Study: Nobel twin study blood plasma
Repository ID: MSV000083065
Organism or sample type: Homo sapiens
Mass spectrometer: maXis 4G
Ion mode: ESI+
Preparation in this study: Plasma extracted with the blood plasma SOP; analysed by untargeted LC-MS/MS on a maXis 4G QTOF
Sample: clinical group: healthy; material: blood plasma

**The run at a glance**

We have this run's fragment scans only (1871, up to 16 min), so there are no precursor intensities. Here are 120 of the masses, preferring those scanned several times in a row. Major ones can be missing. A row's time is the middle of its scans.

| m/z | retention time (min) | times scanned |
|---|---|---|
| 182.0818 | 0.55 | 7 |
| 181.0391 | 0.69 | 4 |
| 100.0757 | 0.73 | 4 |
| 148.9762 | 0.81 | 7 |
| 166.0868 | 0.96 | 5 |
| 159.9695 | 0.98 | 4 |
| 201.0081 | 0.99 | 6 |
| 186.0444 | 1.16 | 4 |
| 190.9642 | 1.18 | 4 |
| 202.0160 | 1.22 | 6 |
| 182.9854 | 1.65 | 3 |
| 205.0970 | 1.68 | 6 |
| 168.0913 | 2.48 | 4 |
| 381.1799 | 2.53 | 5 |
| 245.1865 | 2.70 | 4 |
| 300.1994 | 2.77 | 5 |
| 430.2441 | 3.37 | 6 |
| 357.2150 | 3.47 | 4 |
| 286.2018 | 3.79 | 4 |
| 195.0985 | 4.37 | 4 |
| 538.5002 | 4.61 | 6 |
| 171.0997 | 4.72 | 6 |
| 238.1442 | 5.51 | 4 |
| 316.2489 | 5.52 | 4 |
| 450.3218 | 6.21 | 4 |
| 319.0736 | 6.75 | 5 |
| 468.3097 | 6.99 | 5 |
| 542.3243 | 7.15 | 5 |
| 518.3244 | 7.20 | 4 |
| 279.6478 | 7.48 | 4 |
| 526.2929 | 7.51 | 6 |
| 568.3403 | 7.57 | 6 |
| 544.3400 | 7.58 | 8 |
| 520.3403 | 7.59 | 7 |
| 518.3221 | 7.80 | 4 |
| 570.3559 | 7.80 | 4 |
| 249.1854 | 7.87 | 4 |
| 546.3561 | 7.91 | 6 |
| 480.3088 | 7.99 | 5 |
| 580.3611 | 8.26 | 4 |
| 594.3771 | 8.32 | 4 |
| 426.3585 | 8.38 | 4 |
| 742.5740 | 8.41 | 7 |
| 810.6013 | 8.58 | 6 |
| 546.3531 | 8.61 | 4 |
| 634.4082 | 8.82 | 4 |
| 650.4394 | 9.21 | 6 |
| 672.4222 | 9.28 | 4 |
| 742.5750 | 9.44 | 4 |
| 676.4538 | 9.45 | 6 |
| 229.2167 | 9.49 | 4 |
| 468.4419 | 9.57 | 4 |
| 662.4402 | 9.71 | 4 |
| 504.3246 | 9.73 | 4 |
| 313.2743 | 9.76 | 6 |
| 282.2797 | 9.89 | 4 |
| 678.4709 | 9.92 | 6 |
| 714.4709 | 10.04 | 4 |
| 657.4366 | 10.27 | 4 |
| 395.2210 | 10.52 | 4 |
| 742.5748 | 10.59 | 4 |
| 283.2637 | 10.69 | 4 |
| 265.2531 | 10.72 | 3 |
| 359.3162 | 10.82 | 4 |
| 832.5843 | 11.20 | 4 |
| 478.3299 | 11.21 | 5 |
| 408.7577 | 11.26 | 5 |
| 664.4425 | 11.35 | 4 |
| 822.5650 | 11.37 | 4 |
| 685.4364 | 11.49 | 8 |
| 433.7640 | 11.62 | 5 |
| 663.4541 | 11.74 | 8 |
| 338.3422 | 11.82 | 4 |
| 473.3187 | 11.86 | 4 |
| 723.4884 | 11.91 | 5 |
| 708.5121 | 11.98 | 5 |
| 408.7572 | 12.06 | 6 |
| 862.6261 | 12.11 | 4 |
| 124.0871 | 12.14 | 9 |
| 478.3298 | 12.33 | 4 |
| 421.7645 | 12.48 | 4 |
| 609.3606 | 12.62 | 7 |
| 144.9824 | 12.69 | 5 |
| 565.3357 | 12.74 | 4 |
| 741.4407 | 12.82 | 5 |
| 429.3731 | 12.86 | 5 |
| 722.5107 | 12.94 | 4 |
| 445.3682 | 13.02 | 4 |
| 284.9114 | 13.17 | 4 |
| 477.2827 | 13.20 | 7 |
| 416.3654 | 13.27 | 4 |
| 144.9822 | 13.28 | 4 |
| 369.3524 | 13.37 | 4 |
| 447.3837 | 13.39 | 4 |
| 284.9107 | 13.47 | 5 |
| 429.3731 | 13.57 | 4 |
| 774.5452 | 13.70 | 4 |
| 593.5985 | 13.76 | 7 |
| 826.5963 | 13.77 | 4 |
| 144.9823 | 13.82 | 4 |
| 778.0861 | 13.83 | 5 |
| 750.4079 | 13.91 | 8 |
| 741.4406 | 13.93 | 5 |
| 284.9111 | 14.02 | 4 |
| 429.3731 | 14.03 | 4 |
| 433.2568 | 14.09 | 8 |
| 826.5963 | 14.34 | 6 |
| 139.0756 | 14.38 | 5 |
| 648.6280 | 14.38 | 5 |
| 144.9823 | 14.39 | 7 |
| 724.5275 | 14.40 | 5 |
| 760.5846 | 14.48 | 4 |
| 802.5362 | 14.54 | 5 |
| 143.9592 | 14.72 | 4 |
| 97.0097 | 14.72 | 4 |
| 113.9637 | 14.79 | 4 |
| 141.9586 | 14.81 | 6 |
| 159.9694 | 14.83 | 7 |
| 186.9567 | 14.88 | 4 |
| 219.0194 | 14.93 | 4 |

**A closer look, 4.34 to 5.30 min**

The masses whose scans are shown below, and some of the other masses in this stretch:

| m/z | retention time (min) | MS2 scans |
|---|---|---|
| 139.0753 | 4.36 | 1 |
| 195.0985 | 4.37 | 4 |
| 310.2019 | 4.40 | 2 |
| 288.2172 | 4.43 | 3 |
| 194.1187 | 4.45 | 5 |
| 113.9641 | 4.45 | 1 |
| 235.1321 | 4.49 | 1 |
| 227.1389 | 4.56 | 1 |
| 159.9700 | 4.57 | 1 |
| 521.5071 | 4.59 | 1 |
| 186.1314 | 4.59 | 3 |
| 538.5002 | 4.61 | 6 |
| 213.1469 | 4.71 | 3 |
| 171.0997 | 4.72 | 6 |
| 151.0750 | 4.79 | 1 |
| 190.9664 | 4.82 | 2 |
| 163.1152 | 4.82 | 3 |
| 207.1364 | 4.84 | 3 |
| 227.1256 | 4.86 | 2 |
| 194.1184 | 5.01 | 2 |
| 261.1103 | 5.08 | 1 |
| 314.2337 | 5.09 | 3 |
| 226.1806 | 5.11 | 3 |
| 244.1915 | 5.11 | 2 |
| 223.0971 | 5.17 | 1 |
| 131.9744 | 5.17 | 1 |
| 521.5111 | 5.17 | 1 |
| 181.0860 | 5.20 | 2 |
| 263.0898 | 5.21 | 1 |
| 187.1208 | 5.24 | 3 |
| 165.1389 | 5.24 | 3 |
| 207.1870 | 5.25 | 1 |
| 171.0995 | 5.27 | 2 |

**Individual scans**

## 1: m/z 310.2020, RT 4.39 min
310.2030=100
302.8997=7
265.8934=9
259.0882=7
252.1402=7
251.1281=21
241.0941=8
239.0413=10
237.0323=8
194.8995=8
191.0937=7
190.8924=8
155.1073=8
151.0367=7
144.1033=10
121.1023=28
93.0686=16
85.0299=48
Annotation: Composition C17H28NO4+; not identified further. This scan alone may not settle the call.

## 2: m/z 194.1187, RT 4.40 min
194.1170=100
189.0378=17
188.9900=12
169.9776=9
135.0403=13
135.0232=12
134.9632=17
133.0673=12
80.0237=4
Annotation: Composition C11H16NO2+; not identified further. This scan alone may not settle the call.

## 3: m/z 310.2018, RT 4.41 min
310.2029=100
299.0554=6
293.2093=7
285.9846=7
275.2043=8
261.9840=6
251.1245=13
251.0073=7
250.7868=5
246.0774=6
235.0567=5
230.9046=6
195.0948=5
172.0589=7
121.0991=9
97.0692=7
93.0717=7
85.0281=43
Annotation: Composition C17H28NO4+; not identified further.

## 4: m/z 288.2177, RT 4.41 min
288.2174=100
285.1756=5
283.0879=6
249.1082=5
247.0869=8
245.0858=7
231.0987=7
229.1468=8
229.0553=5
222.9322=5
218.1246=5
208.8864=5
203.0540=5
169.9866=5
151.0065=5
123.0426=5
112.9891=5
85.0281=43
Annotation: Best ion formula, uncertain: C15H30NO4+.

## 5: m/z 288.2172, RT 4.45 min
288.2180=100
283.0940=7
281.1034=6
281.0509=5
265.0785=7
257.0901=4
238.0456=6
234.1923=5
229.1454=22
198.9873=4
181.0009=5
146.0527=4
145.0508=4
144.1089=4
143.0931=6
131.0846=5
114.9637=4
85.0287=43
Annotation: Composition C15H30NO4+; not identified further.

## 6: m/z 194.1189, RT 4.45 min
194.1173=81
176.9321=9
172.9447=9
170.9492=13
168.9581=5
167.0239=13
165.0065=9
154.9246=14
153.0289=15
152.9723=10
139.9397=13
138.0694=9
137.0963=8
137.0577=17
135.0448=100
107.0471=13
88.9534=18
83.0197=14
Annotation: Best ion formula, uncertain: C11H16NO2+. This scan alone may not settle the call.

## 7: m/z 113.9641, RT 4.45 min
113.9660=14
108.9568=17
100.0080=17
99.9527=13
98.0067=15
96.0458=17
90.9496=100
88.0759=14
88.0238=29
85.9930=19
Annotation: Reads as iron adduct ion (FeC2H4NO+). This scan alone may not settle the call. (p = 0.94)

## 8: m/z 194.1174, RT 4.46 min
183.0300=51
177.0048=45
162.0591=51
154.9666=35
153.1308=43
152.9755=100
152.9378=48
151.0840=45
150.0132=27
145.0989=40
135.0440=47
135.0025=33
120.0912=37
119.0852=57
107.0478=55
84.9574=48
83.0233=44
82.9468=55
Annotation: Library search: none. Formula: undetermined. Neutral losses: C3H9N to 135.0440, C2H5NO2 to 119.0852. By mass alone: 119.0852 C9H11+.

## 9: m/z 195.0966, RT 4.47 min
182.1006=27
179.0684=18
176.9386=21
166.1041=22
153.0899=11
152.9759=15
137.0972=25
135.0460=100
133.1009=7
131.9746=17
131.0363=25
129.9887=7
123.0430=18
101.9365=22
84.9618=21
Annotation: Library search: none. Formula: undetermined. By mass alone: 133.1009 C10H13+.

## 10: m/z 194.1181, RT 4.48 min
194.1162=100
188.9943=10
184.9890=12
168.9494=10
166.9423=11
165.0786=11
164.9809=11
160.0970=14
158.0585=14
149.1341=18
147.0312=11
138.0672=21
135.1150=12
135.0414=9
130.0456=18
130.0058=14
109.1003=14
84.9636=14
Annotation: Best ion formula, uncertain: C11H16NO2+.

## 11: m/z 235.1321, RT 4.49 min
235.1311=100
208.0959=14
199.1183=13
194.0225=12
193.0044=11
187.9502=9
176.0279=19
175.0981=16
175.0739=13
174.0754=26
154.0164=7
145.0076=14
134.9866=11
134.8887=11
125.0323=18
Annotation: Best ion formula, uncertain: C12H20NaO3+. Another ion of the same compound would help confirm this. Some main peaks are unassigned, so the spectrum may be mixed.

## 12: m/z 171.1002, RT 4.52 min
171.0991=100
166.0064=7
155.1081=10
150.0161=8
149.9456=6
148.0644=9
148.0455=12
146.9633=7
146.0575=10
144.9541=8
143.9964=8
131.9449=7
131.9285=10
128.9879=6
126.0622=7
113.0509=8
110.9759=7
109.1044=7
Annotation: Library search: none. Formula: undetermined.

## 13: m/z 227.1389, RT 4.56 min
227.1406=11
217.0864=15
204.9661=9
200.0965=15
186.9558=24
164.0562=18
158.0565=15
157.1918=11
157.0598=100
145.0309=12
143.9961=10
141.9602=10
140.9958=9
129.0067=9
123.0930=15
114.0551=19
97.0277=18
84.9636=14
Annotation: Likely formula C11H18N2O3 ([M+H]+, ion C11H19N2O3+).

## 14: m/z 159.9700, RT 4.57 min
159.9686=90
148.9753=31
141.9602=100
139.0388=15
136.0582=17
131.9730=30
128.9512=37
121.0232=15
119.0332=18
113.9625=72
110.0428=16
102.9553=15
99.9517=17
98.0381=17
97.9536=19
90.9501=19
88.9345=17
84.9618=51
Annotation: Best ion formula, uncertain: C4H2NO4S+. This scan alone may not settle the call. Some main peaks are unassigned, so the spectrum may be mixed.

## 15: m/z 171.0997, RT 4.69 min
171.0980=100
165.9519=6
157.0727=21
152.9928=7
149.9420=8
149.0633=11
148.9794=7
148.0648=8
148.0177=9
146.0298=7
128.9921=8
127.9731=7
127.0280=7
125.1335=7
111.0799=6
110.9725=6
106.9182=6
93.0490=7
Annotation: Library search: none. Formula: undetermined.

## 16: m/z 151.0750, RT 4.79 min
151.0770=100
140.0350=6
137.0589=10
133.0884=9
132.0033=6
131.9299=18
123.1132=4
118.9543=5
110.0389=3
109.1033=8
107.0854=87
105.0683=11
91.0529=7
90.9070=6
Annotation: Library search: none. Tentative formulas, best first: C9H11O2+, score 0.52. Under C9H11O2+: assigned product ions: 137.0589 C8H9O2+, 107.0854 C8H11+. Neutral losses: CO2 to 107.0854, CH2O2 to 105.0683.

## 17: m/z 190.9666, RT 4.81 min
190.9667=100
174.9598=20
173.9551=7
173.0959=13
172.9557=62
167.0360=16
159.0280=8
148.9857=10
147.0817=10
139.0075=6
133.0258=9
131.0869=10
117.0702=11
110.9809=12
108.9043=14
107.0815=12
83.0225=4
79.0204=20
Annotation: Likely formula C7H4Cl2O2 ([M+H]+, ion C7H5Cl2O2+).

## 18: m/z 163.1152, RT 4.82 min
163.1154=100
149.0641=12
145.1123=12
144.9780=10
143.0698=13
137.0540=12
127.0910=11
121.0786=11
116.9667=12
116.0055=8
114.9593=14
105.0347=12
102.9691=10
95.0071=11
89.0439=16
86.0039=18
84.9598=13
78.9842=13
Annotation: Best ion formula, uncertain: C8H19OS+. This scan alone may not settle the call. Some main peaks are unassigned, so the spectrum may be mixed.

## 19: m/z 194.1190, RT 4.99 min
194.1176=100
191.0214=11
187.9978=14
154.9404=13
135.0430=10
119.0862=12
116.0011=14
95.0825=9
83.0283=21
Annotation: Best ion formula, uncertain: C11H16NO2+. This scan alone may not settle the call.

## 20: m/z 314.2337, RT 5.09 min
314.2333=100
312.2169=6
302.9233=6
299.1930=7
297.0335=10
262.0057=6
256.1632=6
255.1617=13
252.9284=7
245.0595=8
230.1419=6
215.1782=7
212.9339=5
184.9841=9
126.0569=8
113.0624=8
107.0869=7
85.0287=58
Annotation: Best ion formula, uncertain: C17H32NO4+.

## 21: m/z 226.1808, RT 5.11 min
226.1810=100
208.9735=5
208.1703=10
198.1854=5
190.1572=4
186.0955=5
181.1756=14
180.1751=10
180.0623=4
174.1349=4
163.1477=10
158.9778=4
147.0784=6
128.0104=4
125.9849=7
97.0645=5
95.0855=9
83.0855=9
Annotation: Best ion formula, uncertain: C13H24NO2+.

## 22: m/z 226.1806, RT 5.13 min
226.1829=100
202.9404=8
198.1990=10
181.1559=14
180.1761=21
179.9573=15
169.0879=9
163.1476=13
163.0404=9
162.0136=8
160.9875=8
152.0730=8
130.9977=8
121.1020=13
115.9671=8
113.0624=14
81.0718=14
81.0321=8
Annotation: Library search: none. Formula: undetermined. Neutral losses: CH2O2 to 180.1761. By mass alone: 121.1020 C9H13+.

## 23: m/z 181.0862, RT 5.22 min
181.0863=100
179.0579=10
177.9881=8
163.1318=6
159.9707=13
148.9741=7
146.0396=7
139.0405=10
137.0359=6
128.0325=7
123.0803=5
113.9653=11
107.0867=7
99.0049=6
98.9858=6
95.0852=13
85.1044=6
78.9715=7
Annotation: Likely formula C10H12O3 ([M+H]+, ion C10H13O3+).

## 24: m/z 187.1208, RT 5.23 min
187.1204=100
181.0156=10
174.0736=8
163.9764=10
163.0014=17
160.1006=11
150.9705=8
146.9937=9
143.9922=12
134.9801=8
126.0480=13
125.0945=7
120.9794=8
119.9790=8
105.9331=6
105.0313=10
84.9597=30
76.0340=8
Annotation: Best ion formula, uncertain: C10H16N2Na+. Another ion of the same compound would help confirm this.

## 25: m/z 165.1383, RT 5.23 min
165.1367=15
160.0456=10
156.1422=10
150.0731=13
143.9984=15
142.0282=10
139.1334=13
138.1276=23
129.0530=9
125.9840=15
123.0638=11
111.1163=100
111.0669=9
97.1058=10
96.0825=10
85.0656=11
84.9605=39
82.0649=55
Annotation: Likely formula C10H16N2 ([M+H]+, ion C10H17N2+). (p = 0.70).
Possible structures for C10H16N2 [M+H]+ (probability):
0.08 2,5-diisocyano-2,4-dimethylhexane, [C-]#[N+]C(C)C(C)CC(C)(C)[N+]#[C-]
0.04 2,5-diisocyano-2,5-dimethylhexane, [C-]#[N+]C(C)(C)CCC(C)(C)[N+]#[C-]
0.88 not listed
Peak formulas, by exact mass:
165.1367 C10H17N2+ precursor
138.1276 C9H16N+ (loss of HCN)
111.1163 C8H15+ (loss of C2H2N2)
82.0649 C5H8N+ (loss of C5H9N)

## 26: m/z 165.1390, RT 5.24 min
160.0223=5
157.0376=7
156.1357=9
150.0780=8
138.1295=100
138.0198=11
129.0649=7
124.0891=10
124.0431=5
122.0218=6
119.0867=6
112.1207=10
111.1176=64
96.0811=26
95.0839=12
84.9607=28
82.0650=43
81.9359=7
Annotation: Composition C10H17N2+; not identified further. This scan alone may not settle the call.

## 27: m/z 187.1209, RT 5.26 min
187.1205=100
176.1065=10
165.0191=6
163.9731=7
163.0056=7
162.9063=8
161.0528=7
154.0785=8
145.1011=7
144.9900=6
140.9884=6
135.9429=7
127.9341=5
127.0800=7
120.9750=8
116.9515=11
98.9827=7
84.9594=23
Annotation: Appears at about the same time as scan 25, and the two masses fit one molecule, C10H16N2, as [M+H]+ there and [M+Na]+ here. That would make the ion C10H16N2Na+.

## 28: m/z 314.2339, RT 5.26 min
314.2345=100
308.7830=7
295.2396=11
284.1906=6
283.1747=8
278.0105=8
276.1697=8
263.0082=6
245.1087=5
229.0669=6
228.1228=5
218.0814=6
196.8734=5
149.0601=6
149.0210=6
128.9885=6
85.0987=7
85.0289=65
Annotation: Composition C17H32NO4+; not identified further. This scan alone may not settle the call. (p = 0.95).
Peak formulas, by exact mass:
314.2345 C17H32NO4+ precursor
228.1228 C11H18NO4+ (loss of C6H14)
149.0601 C9H9O2+
85.0289 C4H5O2+

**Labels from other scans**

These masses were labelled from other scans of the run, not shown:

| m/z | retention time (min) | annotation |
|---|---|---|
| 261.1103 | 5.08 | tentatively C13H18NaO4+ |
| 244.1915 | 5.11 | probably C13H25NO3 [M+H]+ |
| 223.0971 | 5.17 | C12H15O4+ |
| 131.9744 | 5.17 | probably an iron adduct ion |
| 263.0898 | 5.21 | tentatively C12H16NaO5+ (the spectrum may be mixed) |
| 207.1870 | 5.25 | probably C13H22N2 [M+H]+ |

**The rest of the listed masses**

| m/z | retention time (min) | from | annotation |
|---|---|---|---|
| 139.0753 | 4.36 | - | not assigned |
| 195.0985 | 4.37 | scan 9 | not assigned |
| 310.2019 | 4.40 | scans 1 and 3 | probably C17H28NO4+ |
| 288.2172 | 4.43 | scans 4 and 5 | tentatively C15H30NO4+ |
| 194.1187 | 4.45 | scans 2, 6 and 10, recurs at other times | probably C11H16NO2+ (perhaps background, or a peak's tail) |
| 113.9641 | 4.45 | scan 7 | probably an iron adduct ion |
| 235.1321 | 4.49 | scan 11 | tentatively C12H20NaO3+ (the spectrum may be mixed) |
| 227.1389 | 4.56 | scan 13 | probably C11H18N2O3 [M+H]+ |
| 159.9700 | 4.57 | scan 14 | tentatively C4H2NO4S+ (the spectrum may be mixed) |
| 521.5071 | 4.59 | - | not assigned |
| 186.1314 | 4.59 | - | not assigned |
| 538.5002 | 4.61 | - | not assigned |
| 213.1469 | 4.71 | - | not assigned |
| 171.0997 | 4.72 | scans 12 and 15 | not assigned |
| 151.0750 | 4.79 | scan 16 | not assigned |
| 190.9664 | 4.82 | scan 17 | probably C7H4Cl2O2 [M+H]+ |
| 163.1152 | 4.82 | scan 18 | tentatively C8H19OS+ (the spectrum may be mixed) |
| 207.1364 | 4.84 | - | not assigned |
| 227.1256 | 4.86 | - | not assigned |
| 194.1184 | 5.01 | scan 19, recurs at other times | tentatively C11H16NO2+ (perhaps background, or a peak's tail) |
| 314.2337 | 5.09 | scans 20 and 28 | tentatively C17H32NO4+ |
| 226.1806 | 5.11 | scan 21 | tentatively C13H24NO2+ |
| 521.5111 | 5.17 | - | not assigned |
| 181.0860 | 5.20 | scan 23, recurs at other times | probably C10H12O3 [M+H]+ (perhaps background, or a peak's tail) |
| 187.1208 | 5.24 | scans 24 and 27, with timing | probably [M+Na]+ of the molecule that gives 165.1389 (C10H16N2) |
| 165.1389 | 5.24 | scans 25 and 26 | probably C10H16N2 [M+H]+ |
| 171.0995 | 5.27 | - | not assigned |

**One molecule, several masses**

- At 5.24 min, 2 masses probably come from one molecule, C10H16N2: 165.1389 [M+H]+ and 187.1208 [M+Na]+.